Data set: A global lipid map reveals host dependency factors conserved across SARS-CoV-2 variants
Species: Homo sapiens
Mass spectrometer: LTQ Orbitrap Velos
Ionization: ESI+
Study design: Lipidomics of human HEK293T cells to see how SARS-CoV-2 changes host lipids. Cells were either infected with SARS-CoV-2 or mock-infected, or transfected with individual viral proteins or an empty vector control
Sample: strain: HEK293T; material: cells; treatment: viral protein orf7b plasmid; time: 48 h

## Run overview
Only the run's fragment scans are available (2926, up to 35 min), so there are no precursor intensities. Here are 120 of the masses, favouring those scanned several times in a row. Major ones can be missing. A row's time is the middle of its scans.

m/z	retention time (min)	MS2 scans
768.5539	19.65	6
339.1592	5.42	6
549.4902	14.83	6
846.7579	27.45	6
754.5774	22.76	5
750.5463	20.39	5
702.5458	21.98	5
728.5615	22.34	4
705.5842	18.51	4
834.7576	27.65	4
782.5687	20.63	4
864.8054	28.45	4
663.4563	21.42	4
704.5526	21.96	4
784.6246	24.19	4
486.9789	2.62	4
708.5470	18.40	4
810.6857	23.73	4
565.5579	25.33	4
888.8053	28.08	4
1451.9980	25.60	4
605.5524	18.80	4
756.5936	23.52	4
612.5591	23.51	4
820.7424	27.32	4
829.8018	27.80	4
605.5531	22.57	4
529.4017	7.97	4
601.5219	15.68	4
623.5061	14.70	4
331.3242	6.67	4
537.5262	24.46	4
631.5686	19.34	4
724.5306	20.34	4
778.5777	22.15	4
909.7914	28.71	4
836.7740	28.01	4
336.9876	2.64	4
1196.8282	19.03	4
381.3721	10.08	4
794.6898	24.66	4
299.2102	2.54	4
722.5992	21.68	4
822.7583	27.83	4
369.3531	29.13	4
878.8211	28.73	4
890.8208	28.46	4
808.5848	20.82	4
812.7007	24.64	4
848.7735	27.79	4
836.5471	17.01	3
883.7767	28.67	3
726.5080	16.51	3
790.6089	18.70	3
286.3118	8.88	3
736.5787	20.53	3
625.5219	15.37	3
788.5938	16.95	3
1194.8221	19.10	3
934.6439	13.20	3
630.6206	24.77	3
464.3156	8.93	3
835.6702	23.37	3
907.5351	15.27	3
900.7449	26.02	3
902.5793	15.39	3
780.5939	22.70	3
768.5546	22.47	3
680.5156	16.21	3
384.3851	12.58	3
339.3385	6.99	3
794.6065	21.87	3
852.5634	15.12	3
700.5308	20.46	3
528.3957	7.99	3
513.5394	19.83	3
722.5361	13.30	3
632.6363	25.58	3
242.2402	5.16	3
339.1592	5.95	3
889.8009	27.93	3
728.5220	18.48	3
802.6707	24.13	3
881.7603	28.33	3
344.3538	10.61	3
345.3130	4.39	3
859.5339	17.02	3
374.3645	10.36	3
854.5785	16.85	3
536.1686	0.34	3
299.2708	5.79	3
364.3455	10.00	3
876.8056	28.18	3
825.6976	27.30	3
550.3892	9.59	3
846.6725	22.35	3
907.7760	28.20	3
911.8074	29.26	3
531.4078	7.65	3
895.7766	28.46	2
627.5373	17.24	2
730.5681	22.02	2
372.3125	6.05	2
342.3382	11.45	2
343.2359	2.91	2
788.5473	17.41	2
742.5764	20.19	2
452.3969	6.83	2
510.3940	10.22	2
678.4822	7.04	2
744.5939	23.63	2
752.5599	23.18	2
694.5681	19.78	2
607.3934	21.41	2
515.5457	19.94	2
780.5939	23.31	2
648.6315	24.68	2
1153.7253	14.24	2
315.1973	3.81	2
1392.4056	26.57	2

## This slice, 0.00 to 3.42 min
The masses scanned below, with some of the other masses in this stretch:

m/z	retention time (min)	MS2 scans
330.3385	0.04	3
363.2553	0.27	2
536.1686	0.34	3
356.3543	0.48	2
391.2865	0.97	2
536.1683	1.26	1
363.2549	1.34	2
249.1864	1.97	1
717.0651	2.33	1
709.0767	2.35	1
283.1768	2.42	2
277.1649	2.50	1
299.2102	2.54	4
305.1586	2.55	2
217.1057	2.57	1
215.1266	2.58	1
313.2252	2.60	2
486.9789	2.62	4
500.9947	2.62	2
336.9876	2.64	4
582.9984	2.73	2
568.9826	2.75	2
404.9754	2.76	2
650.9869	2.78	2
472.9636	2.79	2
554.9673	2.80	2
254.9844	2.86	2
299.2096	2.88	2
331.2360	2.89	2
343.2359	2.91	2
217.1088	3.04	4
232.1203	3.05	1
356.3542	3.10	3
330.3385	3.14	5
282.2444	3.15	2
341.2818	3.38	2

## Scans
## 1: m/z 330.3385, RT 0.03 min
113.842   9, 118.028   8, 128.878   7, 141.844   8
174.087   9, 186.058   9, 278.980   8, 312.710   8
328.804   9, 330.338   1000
Best ion formula, uncertain: C20H44NO2+.

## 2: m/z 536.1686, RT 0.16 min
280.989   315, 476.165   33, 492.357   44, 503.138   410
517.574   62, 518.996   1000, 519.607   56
Likely siloxane background ion. This scan alone may not settle the call. Estimated probability 0.88.

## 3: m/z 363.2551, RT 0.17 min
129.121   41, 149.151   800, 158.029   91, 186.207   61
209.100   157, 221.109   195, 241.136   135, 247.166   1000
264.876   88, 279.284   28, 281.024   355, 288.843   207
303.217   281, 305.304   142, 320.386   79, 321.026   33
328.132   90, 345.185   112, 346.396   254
Best ion formula, uncertain: C22H35O4+. This scan alone may not settle the call. Some main peaks are unassigned, so the spectrum may be mixed.

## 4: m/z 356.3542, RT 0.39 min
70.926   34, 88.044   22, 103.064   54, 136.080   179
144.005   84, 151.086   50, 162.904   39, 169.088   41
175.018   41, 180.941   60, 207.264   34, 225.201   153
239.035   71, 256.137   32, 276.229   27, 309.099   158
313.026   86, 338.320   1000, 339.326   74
Ion formula C22H46NO2+; adduct and structure open. Estimated probability 0.94.

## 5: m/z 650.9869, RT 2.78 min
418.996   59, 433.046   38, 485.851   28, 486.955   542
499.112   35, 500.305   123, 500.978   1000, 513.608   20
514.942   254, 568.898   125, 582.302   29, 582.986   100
Likely inorganic or metal-containing ion. Estimated probability 0.65.

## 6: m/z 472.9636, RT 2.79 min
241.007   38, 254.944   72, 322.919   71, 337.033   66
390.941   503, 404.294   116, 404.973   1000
Likely inorganic or metal-containing ion. Estimated probability 0.65.

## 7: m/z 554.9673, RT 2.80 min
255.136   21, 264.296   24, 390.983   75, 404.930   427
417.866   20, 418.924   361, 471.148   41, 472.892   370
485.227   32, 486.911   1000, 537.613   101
Likely inorganic or metal-containing ion. Estimated probability 0.65.

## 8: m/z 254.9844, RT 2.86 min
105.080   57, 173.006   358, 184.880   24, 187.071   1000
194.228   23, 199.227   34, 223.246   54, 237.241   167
Probably not a sample metabolite as such: salt cluster ion, C5H7O6Na4+. This scan alone may not settle the call. Estimated probability 0.95.

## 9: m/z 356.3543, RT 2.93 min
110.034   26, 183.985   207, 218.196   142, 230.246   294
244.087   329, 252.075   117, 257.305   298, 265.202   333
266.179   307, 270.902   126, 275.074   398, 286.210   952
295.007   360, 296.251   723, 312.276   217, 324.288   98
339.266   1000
Best ion formula, uncertain: C22H46NO2+. Some main peaks are unassigned, so the spectrum may be mixed.

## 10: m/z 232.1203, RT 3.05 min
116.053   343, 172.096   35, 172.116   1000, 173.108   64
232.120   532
Best ion formula, uncertain: C11H22NS2+. Estimated probability 0.85.
Peak formulas, by exact mass: 116.053 C5H10NS+ | 172.116 C9H18NS+ loss of C2H4S | 232.120 C11H22NS2+ (precursor)

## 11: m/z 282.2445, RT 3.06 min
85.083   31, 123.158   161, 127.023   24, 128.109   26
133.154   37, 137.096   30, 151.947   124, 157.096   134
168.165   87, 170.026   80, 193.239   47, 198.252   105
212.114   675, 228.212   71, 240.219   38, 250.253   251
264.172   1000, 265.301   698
Best ion formula, uncertain: C17H32NO2+. This scan alone may not settle the call. Some main peaks are unassigned, so the spectrum may be mixed.

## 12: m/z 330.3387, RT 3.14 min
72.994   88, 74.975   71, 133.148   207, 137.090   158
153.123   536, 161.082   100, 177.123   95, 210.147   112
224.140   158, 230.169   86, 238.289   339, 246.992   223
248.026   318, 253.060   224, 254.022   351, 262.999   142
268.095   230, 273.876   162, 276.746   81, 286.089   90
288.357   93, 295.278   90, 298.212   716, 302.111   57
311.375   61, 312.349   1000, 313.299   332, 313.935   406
Best ion formula, uncertain: C20H44NO2+. This scan alone may not settle the call. Some main peaks are unassigned, so the spectrum may be mixed.

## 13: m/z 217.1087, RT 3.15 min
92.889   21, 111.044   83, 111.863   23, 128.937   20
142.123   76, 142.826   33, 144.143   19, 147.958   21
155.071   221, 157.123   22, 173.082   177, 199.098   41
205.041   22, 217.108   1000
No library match. Formula: undetermined. Neutral losses: H2O to 199.098. Small ions: 173.082 C8H13O4+, 157.123 C9H17O2+, 155.071 C8H11O3+, 111.044 C6H7O2+.

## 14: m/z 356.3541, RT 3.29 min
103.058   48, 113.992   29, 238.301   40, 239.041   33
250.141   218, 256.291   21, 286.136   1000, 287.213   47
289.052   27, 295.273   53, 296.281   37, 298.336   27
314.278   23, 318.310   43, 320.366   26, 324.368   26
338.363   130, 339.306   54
Best ion formula, uncertain: C22H46NO2+. Some main peaks are unassigned, so the spectrum may be mixed.

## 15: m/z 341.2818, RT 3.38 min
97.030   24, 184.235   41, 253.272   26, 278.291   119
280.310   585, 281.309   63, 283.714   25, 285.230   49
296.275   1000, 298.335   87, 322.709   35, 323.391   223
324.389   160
Best ion formula, uncertain: C19H37N2O3+. This scan alone may not settle the call. Some main peaks are unassigned, so the spectrum may be mixed.

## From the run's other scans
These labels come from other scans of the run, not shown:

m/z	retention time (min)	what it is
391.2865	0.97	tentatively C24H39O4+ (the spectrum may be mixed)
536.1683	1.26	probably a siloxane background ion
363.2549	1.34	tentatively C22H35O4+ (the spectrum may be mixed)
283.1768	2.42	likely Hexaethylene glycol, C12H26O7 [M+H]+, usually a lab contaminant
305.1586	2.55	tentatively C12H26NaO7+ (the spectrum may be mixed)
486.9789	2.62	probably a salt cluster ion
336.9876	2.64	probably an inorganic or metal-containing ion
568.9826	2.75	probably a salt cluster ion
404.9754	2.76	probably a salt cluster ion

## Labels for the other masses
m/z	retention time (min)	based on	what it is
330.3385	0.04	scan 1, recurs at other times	tentatively C20H44NO2+ (perhaps background, or a peak's tail)
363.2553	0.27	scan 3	tentatively C22H35O4+ (the spectrum may be mixed)
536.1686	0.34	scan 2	probably a siloxane background ion
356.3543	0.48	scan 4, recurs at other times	C22H46NO2+ (perhaps background, or a peak's tail)
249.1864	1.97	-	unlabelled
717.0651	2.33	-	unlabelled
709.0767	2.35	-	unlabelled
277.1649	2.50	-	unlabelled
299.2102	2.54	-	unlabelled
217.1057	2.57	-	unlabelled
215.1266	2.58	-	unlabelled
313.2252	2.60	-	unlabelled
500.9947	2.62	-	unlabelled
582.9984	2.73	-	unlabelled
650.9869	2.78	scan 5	probably an inorganic or metal-containing ion
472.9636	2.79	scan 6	probably an inorganic or metal-containing ion
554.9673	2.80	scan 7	probably an inorganic or metal-containing ion
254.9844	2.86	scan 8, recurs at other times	probably a salt cluster ion (perhaps background, or a peak's tail)
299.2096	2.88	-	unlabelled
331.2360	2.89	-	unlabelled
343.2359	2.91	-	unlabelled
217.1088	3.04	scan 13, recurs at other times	unlabelled (perhaps background, or a peak's tail)
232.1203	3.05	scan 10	tentatively C11H22NS2+
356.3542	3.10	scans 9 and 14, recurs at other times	tentatively C22H46NO2+ (the spectrum may be mixed) (perhaps background, or a peak's tail)
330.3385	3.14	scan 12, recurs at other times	tentatively C20H44NO2+ (the spectrum may be mixed) (perhaps background, or a peak's tail)
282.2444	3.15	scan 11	tentatively C17H32NO2+ (the spectrum may be mixed)
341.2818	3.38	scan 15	tentatively C19H37N2O3+ (the spectrum may be mixed)